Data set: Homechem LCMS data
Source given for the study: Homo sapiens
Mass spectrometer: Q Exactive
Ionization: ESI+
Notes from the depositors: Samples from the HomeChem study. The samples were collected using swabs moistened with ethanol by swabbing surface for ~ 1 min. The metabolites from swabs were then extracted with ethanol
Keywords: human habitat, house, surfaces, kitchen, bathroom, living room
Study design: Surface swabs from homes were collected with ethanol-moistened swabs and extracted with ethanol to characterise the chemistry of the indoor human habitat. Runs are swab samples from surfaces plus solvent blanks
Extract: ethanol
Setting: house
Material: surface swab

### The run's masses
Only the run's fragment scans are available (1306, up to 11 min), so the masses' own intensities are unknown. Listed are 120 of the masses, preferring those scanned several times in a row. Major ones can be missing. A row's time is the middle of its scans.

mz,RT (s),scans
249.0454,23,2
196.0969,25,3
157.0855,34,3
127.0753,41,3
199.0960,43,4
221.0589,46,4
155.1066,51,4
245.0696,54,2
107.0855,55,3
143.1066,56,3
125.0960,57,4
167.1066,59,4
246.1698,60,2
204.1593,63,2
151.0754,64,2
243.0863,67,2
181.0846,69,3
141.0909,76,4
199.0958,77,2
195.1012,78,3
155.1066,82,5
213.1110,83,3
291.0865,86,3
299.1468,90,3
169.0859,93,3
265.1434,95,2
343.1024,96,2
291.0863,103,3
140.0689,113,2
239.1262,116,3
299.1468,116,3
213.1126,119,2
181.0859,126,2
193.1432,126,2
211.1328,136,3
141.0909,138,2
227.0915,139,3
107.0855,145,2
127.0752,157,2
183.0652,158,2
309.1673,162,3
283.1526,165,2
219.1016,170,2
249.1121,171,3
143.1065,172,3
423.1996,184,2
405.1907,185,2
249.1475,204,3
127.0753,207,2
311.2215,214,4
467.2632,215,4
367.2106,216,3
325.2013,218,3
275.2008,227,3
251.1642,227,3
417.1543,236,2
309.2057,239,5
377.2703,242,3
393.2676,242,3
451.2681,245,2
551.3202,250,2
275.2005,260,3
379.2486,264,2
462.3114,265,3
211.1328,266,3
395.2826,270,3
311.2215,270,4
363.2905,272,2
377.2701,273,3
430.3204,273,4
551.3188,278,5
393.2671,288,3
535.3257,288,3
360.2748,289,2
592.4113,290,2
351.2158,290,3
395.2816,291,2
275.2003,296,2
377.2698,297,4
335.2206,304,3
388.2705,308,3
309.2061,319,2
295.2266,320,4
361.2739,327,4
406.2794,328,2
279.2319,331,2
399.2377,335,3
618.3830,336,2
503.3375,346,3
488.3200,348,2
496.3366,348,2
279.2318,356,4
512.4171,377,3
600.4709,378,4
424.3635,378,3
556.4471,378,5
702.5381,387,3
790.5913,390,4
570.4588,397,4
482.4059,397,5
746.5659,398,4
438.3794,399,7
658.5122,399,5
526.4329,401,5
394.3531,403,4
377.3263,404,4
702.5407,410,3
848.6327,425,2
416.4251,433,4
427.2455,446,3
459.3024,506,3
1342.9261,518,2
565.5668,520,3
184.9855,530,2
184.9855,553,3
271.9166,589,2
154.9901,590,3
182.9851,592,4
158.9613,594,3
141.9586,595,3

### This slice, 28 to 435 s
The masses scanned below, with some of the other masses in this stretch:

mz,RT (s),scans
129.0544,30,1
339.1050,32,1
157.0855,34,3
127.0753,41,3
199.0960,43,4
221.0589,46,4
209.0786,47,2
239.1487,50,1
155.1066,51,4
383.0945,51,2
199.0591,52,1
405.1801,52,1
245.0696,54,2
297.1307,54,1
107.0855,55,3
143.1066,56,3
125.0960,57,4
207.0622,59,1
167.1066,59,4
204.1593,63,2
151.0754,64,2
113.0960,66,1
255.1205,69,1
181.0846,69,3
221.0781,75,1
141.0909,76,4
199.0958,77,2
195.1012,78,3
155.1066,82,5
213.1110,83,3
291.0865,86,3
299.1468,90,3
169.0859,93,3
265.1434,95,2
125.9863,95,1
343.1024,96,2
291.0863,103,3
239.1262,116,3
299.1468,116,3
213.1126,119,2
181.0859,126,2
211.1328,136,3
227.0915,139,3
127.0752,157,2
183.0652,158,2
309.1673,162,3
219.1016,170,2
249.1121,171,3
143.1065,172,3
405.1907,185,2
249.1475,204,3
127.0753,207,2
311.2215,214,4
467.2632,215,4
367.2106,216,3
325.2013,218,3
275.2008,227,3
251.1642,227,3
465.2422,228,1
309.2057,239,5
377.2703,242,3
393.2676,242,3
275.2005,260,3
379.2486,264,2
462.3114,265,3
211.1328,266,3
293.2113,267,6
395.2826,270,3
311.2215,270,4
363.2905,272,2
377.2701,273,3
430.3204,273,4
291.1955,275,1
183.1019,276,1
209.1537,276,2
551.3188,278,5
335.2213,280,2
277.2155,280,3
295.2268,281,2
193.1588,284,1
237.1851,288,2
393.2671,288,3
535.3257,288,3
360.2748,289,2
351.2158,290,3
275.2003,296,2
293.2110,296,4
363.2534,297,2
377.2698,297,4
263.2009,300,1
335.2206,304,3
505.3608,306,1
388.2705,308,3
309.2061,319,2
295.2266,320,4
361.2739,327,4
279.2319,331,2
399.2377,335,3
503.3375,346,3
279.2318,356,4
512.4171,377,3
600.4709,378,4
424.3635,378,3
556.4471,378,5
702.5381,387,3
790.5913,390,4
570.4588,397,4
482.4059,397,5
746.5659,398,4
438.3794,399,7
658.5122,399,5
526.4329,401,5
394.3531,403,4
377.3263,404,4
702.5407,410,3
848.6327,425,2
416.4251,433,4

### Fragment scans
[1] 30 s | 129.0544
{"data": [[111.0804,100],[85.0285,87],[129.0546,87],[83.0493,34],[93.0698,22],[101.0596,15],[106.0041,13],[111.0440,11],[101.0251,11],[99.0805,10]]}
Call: Ion formula C6H9O3+; adduct and structure open.

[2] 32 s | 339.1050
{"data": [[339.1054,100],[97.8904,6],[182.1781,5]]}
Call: Ion formula C14H20NaO8+; adduct and structure open. Another ion of the same compound would help confirm this.

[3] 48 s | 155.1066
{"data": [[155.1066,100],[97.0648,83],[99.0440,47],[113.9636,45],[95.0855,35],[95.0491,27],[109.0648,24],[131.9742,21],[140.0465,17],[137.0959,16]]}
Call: Likely formula C9H14O2 ([M+H]+, ion C9H15O2+). (p = 0.85).
Peaks: 95.0491: C6H7O+ loss of C3H8O; 95.0855: C7H11+ loss of C2H4O2; 97.0648: C6H9O+ loss of C3H6O; 99.0440: C5H7O2+ loss of C4H8; 109.0648: C7H9O+ loss of C2H6O; 137.0959: C9H13O+ loss of H2O; 155.1066: C9H15O2+ precursor

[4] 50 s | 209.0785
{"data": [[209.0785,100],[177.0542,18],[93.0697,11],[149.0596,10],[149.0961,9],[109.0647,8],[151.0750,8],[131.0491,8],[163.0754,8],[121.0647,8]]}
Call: Likely formula C9H14O4 ([M+Na]+, ion C9H14NaO4+). Another ion of the same compound would help confirm this. (p = 0.89).
Peaks: 93.0697: C7H9+ loss of C2H5NaO4; 109.0647: C7H9O+ loss of C2H5NaO3; 121.0647: C8H9O+; 131.0491: C9H7O+; 149.0596: C9H9O2+; 151.0750: C9H11O2+; 209.0785: C9H14NaO4+ precursor

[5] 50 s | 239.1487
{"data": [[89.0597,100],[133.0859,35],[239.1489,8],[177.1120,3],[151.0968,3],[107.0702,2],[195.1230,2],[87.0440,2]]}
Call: Likely pentaethylene glycol, OCCOCCOCCOCCOCCO (C10H22O6, [M+H]+). (p = 0.90). Class: Organooxygen compounds.
Peaks: 89.0597: C4H9O2+ (*CCOCCO); 133.0859: C6H13O3+ (*CCOCCOCCO); 239.1489: C10H23O6+ precursor
Possible structures for C10H22O6 [M+H]+ (probability): 90% pentaethylene glycol, OCCOCCOCCOCCOCCO; 10% none of these

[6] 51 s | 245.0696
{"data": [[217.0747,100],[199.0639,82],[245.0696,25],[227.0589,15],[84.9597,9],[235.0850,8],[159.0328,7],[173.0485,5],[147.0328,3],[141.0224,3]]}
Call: Reads as metal adduct ion. (p = 0.85)

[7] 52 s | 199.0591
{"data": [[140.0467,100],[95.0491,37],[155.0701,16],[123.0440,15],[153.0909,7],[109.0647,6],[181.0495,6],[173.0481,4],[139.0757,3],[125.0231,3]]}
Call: [M+H]+ of C9H10O5; probably Syringic acid, COc1cc(C(=O)O)cc(OC)c1O or a near isomer. (p = 0.78). Class: Benzene and substituted derivatives.
Peaks: 95.0491: C6H7O+ loss of C3H4O4; 109.0647: C7H9O+ loss of C2H2O4; 123.0440: C7H7O2+ loss of C2H4O3; 140.0467: C7H8O3+•; 155.0701: C8H11O3+ loss of CO2; 181.0495: C9H9O4+ loss of H2O
Possible structures for C9H10O5 [M+H]+ (probability): 40% Syringic acid, COc1cc(C(=O)O)cc(OC)c1O; 60% none of these

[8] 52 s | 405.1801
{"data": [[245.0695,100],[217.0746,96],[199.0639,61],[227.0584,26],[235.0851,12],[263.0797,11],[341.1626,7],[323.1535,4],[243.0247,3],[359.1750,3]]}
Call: Ranked ion formulas (unconfirmed): C16H29N4O6S+, score 0.24. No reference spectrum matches.

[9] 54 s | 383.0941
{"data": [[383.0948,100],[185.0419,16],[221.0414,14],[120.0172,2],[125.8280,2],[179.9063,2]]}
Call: Ion formula probably C15H20NaO10+. (p = 0.62).
Peaks: 185.0419: C6H10NaO5+ loss of C9H10O5; 221.0414: C9H10NaO5+ loss of C6H10O5; 383.0948: C15H20NaO10+ precursor
Possible structures for C15H20O10 [M+Na]+ (probability): 14% Glucosyringic acid, COc1cc(C(=O)O)cc(OC)c1OC1OC(CO)C(O)C(O)C1O; 4% COc1cc(C(=O)OC2OC(CO)C(O)C(O)C2O)cc(O)c1OC; 4% Benzoic acid + 1O, 2MeO, O-Hex, COc1cc(C(=O)OC2OC(CO)C(O)C(O)C2O)cc(OC)c1O; 78% none of these

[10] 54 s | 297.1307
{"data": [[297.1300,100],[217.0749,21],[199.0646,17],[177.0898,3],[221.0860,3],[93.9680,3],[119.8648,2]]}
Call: Ion formula C13H22NaO6+; adduct and structure open. Another ion of the same compound would help confirm this.

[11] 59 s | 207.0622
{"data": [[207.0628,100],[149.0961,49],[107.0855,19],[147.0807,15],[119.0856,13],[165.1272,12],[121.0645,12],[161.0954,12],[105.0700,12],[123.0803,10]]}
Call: Fragments with one fitting formula: 123.0803 C8H11O+, 121.0645 C8H9O+, 107.0855 C8H11+, 105.0700 C8H9+. Formula: undetermined. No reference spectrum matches.

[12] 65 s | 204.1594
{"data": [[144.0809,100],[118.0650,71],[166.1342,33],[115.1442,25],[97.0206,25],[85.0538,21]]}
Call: Ion formula probably C10H22NO3+.

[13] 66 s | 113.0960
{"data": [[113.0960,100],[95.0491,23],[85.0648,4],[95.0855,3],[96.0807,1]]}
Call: Likely formula C7H12O ([M+H]+, ion C7H13O+).

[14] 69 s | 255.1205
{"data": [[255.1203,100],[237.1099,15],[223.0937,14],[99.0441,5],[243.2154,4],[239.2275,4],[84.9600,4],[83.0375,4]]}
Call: Ion formula probably C11H20NaO5+. (p = 0.83).
Peaks: 99.0441: C5H7O2+ loss of C6H13NaO3; 223.0937: C10H16NaO4+ loss of CH4O; 237.1099: C11H18NaO4+ loss of H2O; 255.1203: C11H20NaO5+ precursor

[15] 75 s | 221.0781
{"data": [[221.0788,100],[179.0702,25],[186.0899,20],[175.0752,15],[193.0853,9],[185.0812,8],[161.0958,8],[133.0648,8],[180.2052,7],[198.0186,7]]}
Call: Ion formula probably C10H14NaO4+. This scan alone may not settle the call.

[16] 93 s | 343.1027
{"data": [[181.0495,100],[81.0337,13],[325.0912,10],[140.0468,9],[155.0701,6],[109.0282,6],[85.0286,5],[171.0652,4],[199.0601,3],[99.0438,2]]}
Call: Tentatively COc1cc(C(=O)OCC2OC(O)C(O)C(O)C2O)cc(OC)c1O or a related isomer (C15H20O10, [M+H-H2O]+). (p = 0.59). Class: Tannins.
Peaks: 81.0337: C5H5O+; 85.0286: C4H5O2+; 109.0282: C6H5O2+; 155.0701: C8H11O3+ loss of C7H8O6; 181.0495: C9H9O4+ loss of C6H10O5; 325.0912: C15H17O8+ loss of H2O

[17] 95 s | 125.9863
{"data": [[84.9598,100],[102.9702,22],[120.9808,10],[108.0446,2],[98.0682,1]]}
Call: Likely calcium adduct ion: CaC3H4NO2+. (p = 0.65)

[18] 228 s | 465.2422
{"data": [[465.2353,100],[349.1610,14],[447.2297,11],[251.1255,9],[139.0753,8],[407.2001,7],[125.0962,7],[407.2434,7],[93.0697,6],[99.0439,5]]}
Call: Fragments with one fitting formula: 125.0962 C8H13O+, 99.0439 C5H7O2+, 93.0697 C7H9+. Formula: undetermined. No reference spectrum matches.

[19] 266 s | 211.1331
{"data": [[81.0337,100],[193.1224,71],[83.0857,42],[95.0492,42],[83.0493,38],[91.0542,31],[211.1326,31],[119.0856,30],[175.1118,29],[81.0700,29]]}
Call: Ion formula C12H19O3+; adduct and structure open. (p = 1.00).
Peaks: 81.0337: C5H5O+ loss of C7H14O2; 81.0700: C6H9+ loss of C6H10O3; 83.0493: C5H7O+ loss of C7H12O2; 83.0857: C6H11+ loss of C6H8O3; 91.0542: C7H7+ loss of C5H12O3; 95.0492: C6H7O+ loss of C6H12O2; 119.0856: C9H11+ loss of C3H8O3; 175.1118: C12H15O+ loss of 2 H2O; 193.1224: C12H17O2+ loss of H2O; 211.1326: C12H19O3+ precursor
Possible structures for C12H18O3 [M+H]+ (probability): 47% 2-furan-octanoic acid, O=C(O)CCCCCCCc1ccco1; 53% none of these

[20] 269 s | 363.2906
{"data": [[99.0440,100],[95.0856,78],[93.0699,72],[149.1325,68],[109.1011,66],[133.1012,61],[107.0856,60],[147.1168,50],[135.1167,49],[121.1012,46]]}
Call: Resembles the [M+H]+ spectrum of Androstane-3,17-diol (CC12CCC3C(CCC4CC(O)CCC43C)C1CCC2O, m/z 293.2475); the precursor differs by +C4H6O. So [M+H]+ of C23H38O3. Treat the relationship as a lead only.
Peaks: 93.0699: C7H9+; 95.0856: C7H11+; 107.0856: C8H11+; 109.1011: C8H13+; 121.1012: C9H13+; 133.1012: C10H13+; 135.1167: C10H15+; 147.1168: C11H15+; 149.1325: C11H17+

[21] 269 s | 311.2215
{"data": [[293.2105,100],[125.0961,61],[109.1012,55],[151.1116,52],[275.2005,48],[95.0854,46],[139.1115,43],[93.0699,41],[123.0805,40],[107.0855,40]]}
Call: Ion formula C18H31O4+; adduct and structure open. (p = 0.97).
Peaks: 93.0699: C7H9+; 95.0854: C7H11+; 107.0855: C8H11+; 109.1012: C8H13+; 123.0805: C8H11O+ loss of C10H20O3; 125.0961: C8H13O+ loss of C10H18O3; 139.1115: C9H15O+ loss of C9H16O3; 151.1116: C10H15O+ loss of C8H16O3; 275.2005: C18H27O2+ loss of 2 H2O; 293.2105: C18H29O3+ loss of H2O

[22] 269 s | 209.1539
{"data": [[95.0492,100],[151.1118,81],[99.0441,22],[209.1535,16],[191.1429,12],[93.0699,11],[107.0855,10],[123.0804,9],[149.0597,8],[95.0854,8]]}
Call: Ion formula C13H21O2+; adduct and structure open. (p = 1.00).
Peaks: 93.0699: C7H9+ loss of C6H12O2; 95.0492: C6H7O+ loss of C7H14O; 95.0854: C7H11+ loss of C6H10O2; 99.0441: C5H7O2+ loss of C8H14; 107.0855: C8H11+ loss of C5H10O2; 123.0804: C8H11O+ loss of C5H10O; 151.1118: C10H15O+ loss of C3H6O; 191.1429: C13H19O+ loss of H2O; 209.1535: C13H21O2+ precursor

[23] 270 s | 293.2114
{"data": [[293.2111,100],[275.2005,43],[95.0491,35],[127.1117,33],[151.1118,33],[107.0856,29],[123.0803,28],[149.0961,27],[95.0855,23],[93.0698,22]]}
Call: Ion formula C18H29O3+; adduct and structure open. (p = 1.00).
Peaks: 93.0698: C7H9+; 95.0491: C6H7O+ loss of C12H22O2; 95.0855: C7H11+ loss of C11H18O3; 107.0856: C8H11+ loss of C10H18O3; 123.0803: C8H11O+ loss of C10H18O2; 127.1117: C8H15O+ loss of C10H14O2; 149.0961: C10H13O+ loss of C8H16O2; 151.1118: C10H15O+ loss of C8H14O2; 275.2005: C18H27O2+ loss of H2O; 293.2111: C18H29O3+ precursor

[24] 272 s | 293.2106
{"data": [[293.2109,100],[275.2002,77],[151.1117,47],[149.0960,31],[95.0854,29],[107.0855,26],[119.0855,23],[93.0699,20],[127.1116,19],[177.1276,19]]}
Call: Ion formula C18H29O3+; adduct and structure open. (p = 1.00).
Peaks: 93.0699: C7H9+; 95.0854: C7H11+ loss of C11H18O3; 107.0855: C8H11+ loss of C10H18O3; 119.0855: C9H11+ loss of C9H18O3; 127.1116: C8H15O+ loss of C10H14O2; 149.0960: C10H13O+ loss of C8H16O2; 151.1117: C10H15O+ loss of C8H14O2; 177.1276: C12H17O+ loss of C6H12O2; 275.2002: C18H27O2+ loss of H2O; 293.2109: C18H29O3+ precursor

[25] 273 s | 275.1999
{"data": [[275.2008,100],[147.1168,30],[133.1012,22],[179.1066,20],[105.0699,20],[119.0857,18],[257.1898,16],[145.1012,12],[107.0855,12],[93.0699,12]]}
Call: Ion formula C18H27O2+; adduct and structure open. (p = 1.00). Class: Fatty Acyls.
Peaks: 93.0699: C7H9+ loss of C11H18O2; 105.0699: C8H9+ loss of C10H18O2; 107.0855: C8H11+ loss of C10H16O2; 119.0857: C9H11+ loss of C9H16O2; 133.1012: C10H13+ loss of C8H14O2; 145.1012: C11H13+ loss of C7H14O2; 147.1168: C11H15+ loss of C7H12O2; 179.1066: C11H15O2+ loss of C7H12; 257.1898: C18H25O+ loss of H2O; 275.2008: C18H27O2+ precursor

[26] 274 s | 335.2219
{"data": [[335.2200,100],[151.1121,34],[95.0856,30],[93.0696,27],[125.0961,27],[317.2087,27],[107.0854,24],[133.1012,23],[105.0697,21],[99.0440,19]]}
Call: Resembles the [M+H-2H2O]+ spectrum of FA 18:2;O3 (m/z 293.2111); the precursor differs by +C2H2O. That gives C20H31O4+. The link is tentative.
Peaks: 93.0696: C7H9+; 95.0856: C7H11+; 105.0697: C8H9+; 107.0854: C8H11+; 125.0961: C8H13O+; 133.1012: C10H13+; 151.1121: C10H15O+ loss of C10H16O3; 335.2200: C20H31O4+ precursor

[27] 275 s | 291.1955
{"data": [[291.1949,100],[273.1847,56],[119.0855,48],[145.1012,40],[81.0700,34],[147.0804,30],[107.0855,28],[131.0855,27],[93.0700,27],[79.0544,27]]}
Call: Ion formula C18H27O3+; adduct and structure open. (p = 1.00).
Peaks: 79.0544: C6H7+; 81.0700: C6H9+; 93.0700: C7H9+ loss of C11H18O3; 107.0855: C8H11+ loss of C10H16O3; 119.0855: C9H11+ loss of C9H16O3; 131.0855: C10H11+ loss of C8H16O3; 145.1012: C11H13+ loss of C7H14O3; 147.0804: C10H11O+ loss of C8H16O2; 273.1847: C18H25O2+ loss of H2O; 291.1949: C18H27O3+ precursor

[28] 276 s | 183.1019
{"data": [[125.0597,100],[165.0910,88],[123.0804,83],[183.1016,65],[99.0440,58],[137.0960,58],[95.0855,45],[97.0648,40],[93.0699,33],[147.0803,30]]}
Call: Ion formula C10H15O3+; adduct and structure open. (p = 1.00).
Peaks: 93.0699: C7H9+ loss of C3H6O3; 95.0855: C7H11+ loss of C3H4O3; 97.0648: C6H9O+ loss of C4H6O2; 99.0440: C5H7O2+ loss of C5H8O; 123.0804: C8H11O+ loss of C2H4O2; 125.0597: C7H9O2+ loss of C3H6O; 137.0960: C9H13O+ loss of CH2O2; 147.0803: C10H11O+ loss of 2 H2O; 165.0910: C10H13O2+ loss of H2O; 183.1016: C10H15O3+ precursor

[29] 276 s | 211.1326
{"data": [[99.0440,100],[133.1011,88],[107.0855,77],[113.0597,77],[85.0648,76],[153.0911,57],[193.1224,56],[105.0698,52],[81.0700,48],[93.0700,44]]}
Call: Ion formula C12H19O3+; adduct and structure open. (p = 1.00).
Peaks: 81.0700: C6H9+ loss of C6H10O3; 85.0648: C5H9O+ loss of C7H10O2; 93.0700: C7H9+ loss of C5H10O3; 99.0440: C5H7O2+ loss of C7H12O; 105.0698: C8H9+ loss of C4H10O3; 107.0855: C8H11+ loss of C4H8O3; 113.0597: C6H9O2+ loss of C6H10O; 133.1011: C10H13+ loss of C2H6O3; 153.0911: C9H13O2+ loss of C3H6O; 193.1224: C12H17O2+ loss of H2O

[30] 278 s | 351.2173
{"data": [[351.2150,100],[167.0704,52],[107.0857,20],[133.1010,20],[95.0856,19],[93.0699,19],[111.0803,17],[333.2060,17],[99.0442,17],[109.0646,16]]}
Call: Ion formula probably C20H31O5+. (p = 0.75).
Peaks: 93.0699: C7H9+; 95.0856: C7H11+; 99.0442: C5H7O2+; 107.0857: C8H11+; 109.0646: C7H9O+; 111.0803: C7H11O+; 133.1010: C10H13+; 167.0704: C9H11O3+ loss of C11H20O2; 333.2060: C20H29O4+ loss of H2O; 351.2150: C20H31O5+ precursor

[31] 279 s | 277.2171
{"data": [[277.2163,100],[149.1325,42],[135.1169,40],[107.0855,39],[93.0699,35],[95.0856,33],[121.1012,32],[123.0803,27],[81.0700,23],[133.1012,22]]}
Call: Ion formula C18H29O2+; adduct and structure open. (p = 1.00). Class: Prenol lipids.
Peaks: 81.0700: C6H9+ loss of C12H20O2; 93.0699: C7H9+ loss of C11H20O2; 95.0856: C7H11+ loss of C11H18O2; 107.0855: C8H11+ loss of C10H18O2; 121.1012: C9H13+ loss of C9H16O2; 123.0803: C8H11O+ loss of C10H18O; 133.1012: C10H13+ loss of C8H16O2; 135.1169: C10H15+ loss of C8H14O2; 149.1325: C11H17+ loss of C7H12O2; 277.2163: C18H29O2+ precursor

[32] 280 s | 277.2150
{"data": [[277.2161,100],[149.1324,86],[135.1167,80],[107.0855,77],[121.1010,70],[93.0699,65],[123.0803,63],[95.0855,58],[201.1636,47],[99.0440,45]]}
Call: Ion formula C18H29O2+; adduct and structure open. (p = 1.00). Class: Prenol lipids.
Peaks: 93.0699: C7H9+ loss of C11H20O2; 95.0855: C7H11+ loss of C11H18O2; 99.0440: C5H7O2+ loss of C13H22; 107.0855: C8H11+ loss of C10H18O2; 121.1010: C9H13+ loss of C9H16O2; 123.0803: C8H11O+ loss of C10H18O; 135.1167: C10H15+ loss of C8H14O2; 149.1324: C11H17+ loss of C7H12O2; 201.1636: C15H21+ loss of C3H8O2; 277.2161: C18H29O2+ precursor

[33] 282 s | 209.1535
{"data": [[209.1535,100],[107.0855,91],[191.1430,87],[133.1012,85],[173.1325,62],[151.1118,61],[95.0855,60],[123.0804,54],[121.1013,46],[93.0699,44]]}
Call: Ion formula C13H21O2+; adduct and structure open. (p = 1.00).
Peaks: 93.0699: C7H9+ loss of C6H12O2; 95.0855: C7H11+ loss of C6H10O2; 107.0855: C8H11+ loss of C5H10O2; 121.1013: C9H13+ loss of C4H8O2; 123.0804: C8H11O+ loss of C5H10O; 133.1012: C10H13+ loss of C3H8O2; 151.1118: C10H15O+ loss of C3H6O; 173.1325: C13H17+ loss of 2 H2O; 191.1430: C13H19O+ loss of H2O; 209.1535: C13H21O2+ precursor

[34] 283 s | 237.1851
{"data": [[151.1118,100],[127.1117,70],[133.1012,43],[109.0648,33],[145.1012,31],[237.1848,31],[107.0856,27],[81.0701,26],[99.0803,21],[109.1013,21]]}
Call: Ion formula C15H25O2+; adduct and structure open. (p = 1.00).
Peaks: 81.0701: C6H9+ loss of C9H16O2; 99.0803: C6H11O+ loss of C9H14O; 107.0856: C8H11+ loss of C7H14O2; 109.0648: C7H9O+ loss of C8H16O; 109.1013: C8H13+ loss of C7H12O2; 127.1117: C8H15O+ loss of C7H10O; 133.1012: C10H13+ loss of C5H12O2; 151.1118: C10H15O+ loss of C5H10O; 237.1848: C15H25O2+ precursor

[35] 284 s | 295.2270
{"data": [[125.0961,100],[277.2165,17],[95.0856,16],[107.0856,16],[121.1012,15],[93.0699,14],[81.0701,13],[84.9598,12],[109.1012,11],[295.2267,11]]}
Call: Ion formula C18H31O3+; adduct and structure open. (p = 1.00).
Peaks: 81.0701: C6H9+; 93.0699: C7H9+; 95.0856: C7H11+; 107.0856: C8H11+ loss of C10H20O3; 109.1012: C8H13+ loss of C10H18O3; 121.1012: C9H13+ loss of C9H18O3; 125.0961: C8H13O+ loss of C10H18O2; 277.2165: C18H29O2+ loss of H2O; 295.2267: C18H31O3+ precursor

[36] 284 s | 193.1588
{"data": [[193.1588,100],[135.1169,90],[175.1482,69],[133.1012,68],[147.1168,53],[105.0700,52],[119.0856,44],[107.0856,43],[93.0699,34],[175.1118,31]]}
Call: Ion formula C13H21O+; adduct and structure open. (p = 1.00).
Peaks: 93.0699: C7H9+ loss of C6H12O; 105.0700: C8H9+ loss of C5H12O; 107.0856: C8H11+ loss of C5H10O; 119.0856: C9H11+ loss of C4H10O; 133.1012: C10H13+ loss of C3H8O; 135.1169: C10H15+ loss of C3H6O; 147.1168: C11H15+ loss of C2H6O; 175.1482: C13H19+ loss of H2O; 193.1588: C13H21O+ precursor

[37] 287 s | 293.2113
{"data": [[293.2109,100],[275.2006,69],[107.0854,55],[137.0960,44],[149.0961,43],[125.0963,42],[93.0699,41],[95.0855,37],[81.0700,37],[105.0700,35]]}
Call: Ion formula C18H29O3+; adduct and structure open. (p = 1.00). Class: Fatty Acyls.
Peaks: 81.0700: C6H9+; 93.0699: C7H9+; 95.0855: C7H11+ loss of C11H18O3; 105.0700: C8H9+ loss of C10H20O3; 107.0854: C8H11+ loss of C10H18O3; 125.0963: C8H13O+ loss of C10H16O2; 137.0960: C9H13O+ loss of C9H16O2; 149.0961: C10H13O+ loss of C8H16O2; 275.2006: C18H27O2+ loss of H2O; 293.2109: C18H29O3+ precursor

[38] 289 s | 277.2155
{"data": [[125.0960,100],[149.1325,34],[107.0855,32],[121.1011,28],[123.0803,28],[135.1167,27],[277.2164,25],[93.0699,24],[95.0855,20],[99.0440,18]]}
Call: Ion formula C18H29O2+; adduct and structure open. (p = 1.00). Class: Prenol lipids.
Peaks: 93.0699: C7H9+ loss of C11H20O2; 95.0855: C7H11+ loss of C11H18O2; 99.0440: C5H7O2+ loss of C13H22; 107.0855: C8H11+ loss of C10H18O2; 121.1011: C9H13+ loss of C9H16O2; 123.0803: C8H11O+ loss of C10H18O; 125.0960: C8H13O+ loss of C10H16O; 135.1167: C10H15+ loss of C8H14O2; 149.1325: C11H17+ loss of C7H12O2; 277.2164: C18H29O2+ precursor

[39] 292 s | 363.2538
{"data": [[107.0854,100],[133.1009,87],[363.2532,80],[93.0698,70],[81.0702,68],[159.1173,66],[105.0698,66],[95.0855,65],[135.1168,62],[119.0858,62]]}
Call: Ion formula C22H35O4+; adduct and structure open. (p = 1.00).
Peaks: 81.0702: C6H9+; 93.0698: C7H9+; 95.0855: C7H11+; 105.0698: C8H9+; 107.0854: C8H11+; 119.0858: C9H11+; 133.1009: C10H13+; 135.1168: C10H15+; 159.1173: C12H15+; 363.2532: C22H35O4+ precursor

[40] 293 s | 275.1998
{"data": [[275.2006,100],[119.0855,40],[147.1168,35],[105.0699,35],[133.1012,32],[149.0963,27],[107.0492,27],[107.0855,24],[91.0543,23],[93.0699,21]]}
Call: Ion formula C18H27O2+; adduct and structure open. (p = 1.00). Class: Fatty Acyls.
Peaks: 91.0543: C7H7+ loss of C11H20O2; 93.0699: C7H9+ loss of C11H18O2; 105.0699: C8H9+ loss of C10H18O2; 107.0492: C7H7O+ loss of C11H20O; 107.0855: C8H11+ loss of C10H16O2; 119.0855: C9H11+ loss of C9H16O2; 133.1012: C10H13+ loss of C8H14O2; 147.1168: C11H15+ loss of C7H12O2; 149.0963: C10H13O+ loss of C8H14O; 275.2006: C18H27O2+ precursor

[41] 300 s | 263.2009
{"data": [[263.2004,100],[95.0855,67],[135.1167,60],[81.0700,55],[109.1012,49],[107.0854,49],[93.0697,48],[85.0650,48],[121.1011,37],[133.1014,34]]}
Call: Ion formula probably C17H27O2+. This scan alone may not settle the call. (p = 0.87).
Peaks: 81.0700: C6H9+ loss of C11H18O2; 85.0650: C5H9O+ loss of C12H18O; 93.0697: C7H9+ loss of C10H18O2; 95.0855: C7H11+ loss of C10H16O2; 107.0854: C8H11+ loss of C9H16O2; 109.1012: C8H13+ loss of C9H14O2; 121.1011: C9H13+ loss of C8H14O2; 133.1014: C10H13+ loss of C7H14O2; 135.1167: C10H15+ loss of C7H12O2; 263.2004: C17H27O2+ precursor

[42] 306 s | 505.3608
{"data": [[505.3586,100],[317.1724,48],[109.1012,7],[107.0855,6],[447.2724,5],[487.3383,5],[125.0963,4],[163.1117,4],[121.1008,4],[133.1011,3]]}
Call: Fragments with one fitting formula: 163.1117 C11H15O+, 133.1011 C10H13+, 125.0963 C8H13O+, 121.1008 C9H13+, 109.1012 C8H13+, 107.0855 C8H11+. Formula: undetermined. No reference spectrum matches.

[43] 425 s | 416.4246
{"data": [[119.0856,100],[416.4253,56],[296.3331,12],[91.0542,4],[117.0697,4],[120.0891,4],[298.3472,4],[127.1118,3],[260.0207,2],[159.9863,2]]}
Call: Ranked ion formulas (unconfirmed): C29H54N+, score 0.63. If C29H54N+: peaks explained: 119.0856 C9H11+, 117.0697 C9H9+, 91.0542 C7H7+. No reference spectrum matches.

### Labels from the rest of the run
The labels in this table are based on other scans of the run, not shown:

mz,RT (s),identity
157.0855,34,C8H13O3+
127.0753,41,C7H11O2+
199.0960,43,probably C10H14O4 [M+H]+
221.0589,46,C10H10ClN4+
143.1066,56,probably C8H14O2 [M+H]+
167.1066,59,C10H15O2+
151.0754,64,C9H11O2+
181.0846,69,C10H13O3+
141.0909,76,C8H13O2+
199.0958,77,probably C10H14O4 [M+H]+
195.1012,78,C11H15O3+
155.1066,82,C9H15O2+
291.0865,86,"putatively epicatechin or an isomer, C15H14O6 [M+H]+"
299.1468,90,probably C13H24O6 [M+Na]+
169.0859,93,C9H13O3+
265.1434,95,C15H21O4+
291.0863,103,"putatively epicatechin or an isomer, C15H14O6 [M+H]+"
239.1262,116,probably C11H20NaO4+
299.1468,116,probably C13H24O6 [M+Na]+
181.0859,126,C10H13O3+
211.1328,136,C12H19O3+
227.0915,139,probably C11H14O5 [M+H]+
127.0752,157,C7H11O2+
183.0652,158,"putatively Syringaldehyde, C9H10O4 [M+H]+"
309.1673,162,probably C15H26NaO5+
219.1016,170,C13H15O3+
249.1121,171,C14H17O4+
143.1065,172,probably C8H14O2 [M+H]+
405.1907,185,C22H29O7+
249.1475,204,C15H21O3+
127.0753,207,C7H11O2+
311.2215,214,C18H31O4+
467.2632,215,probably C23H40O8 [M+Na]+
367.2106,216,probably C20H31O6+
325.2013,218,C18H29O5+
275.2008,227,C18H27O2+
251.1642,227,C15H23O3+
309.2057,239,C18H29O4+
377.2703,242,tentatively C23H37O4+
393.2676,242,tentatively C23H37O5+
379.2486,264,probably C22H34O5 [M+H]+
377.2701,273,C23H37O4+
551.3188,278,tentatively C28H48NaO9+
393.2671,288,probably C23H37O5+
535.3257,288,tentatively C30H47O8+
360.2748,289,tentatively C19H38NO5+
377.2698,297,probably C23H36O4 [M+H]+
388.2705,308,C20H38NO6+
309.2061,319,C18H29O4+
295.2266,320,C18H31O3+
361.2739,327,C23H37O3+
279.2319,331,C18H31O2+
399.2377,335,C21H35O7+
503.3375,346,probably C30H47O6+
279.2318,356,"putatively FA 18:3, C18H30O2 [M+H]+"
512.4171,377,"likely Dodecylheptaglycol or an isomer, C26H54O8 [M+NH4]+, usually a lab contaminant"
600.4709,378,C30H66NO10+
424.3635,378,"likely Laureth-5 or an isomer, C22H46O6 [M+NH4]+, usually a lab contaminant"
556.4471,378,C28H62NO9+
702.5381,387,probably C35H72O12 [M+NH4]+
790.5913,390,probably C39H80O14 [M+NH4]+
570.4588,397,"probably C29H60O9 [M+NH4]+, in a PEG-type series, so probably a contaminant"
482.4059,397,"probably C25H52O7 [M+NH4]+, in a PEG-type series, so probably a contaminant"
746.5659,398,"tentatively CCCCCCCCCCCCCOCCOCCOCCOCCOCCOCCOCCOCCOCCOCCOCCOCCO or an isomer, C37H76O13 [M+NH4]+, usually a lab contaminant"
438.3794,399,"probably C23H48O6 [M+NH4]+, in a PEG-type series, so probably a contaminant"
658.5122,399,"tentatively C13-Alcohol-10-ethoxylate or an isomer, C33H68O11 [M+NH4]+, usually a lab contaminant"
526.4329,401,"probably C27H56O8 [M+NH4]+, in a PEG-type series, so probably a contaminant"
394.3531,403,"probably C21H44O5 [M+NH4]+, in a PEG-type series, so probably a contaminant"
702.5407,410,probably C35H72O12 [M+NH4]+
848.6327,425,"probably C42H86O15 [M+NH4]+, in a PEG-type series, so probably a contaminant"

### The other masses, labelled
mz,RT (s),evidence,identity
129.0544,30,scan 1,probably C6H9O3+
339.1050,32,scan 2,probably C14H20NaO8+
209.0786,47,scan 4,probably C9H14O4 [M+Na]+
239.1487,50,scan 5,"likely pentaethylene glycol, C10H22O6 [M+H]+, usually a lab contaminant"
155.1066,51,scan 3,probably C9H14O2 [M+H]+
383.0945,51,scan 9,tentatively C15H20NaO10+
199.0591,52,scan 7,"likely Syringic acid or an isomer, C9H10O5 [M+H]+"
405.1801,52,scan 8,unassigned
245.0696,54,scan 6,probably a metal adduct ion
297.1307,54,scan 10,probably C13H22NaO6+
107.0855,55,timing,probably [M+H-2H2O]+ of the molecule that gives 143.1066 (C8H14O2)
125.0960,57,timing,probably [M+H-H2O]+ of the molecule that gives 143.1066 (C8H14O2)
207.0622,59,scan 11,unassigned
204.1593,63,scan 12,tentatively C10H22NO3+
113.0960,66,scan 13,probably C7H12O [M+H]+
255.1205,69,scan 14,tentatively C11H20NaO5+
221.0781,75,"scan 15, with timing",probably [M+Na]+ of the molecule that gives 199.0958 (C10H14O4)
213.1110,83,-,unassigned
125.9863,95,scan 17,probably a calcium adduct ion
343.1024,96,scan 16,"tentatively COc1cc(C(=O)OCC2OC(O)C(O)C(O)C2O)cc(OC)c1O or an isomer, C15H20O10 [M+H-H2O]+"
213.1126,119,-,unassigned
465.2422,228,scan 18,unassigned
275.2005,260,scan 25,C18H27O2+
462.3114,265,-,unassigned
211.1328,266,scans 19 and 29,C12H19O3+
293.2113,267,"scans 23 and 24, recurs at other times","C18H29O3+ (perhaps background, or a peak's tail)"
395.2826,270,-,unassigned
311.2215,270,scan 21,C18H31O4+
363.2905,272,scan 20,probably C23H38O3 [M+H]+
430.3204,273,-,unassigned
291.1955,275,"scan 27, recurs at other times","C18H27O3+ (perhaps background, or a peak's tail)"
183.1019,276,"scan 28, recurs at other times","C10H15O3+ (perhaps background, or a peak's tail)"
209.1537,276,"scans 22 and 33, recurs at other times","C13H21O2+ (perhaps background, or a peak's tail)"
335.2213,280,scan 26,C20H31O4+
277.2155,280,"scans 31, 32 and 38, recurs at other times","C18H29O2+ (perhaps background, or a peak's tail)"
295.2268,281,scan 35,C18H31O3+
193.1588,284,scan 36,C13H21O+
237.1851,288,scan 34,C15H25O2+
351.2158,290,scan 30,tentatively C20H31O5+
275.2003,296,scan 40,C18H27O2+
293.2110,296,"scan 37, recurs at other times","C18H29O3+ (perhaps background, or a peak's tail)"
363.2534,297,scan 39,C22H35O4+
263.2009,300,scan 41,tentatively C17H27O2+
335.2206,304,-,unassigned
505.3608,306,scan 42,unassigned
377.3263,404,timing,"probably [M+H]+ of the molecule that gives 394.3531 (C21H44O5), in a PEG-type series, so probably a contaminant"
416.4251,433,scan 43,unassigned

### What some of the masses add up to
- At 56 s, 3 masses probably come from one molecule, C8H14O2: 143.1066 [M+H]+, 125.0960 [M+H-H2O]+ and 107.0855 [M+H-2H2O]+.
- At 77 s, 2 masses probably come from one molecule, C10H14O4: 199.0958 [M+H]+ and 221.0781 [M+Na]+.
- At 403 s, 2 masses probably come from one molecule, C21H44O5, in a PEG-type series, so probably a contaminant: 394.3531 [M+NH4]+ and 377.3263 [M+H]+.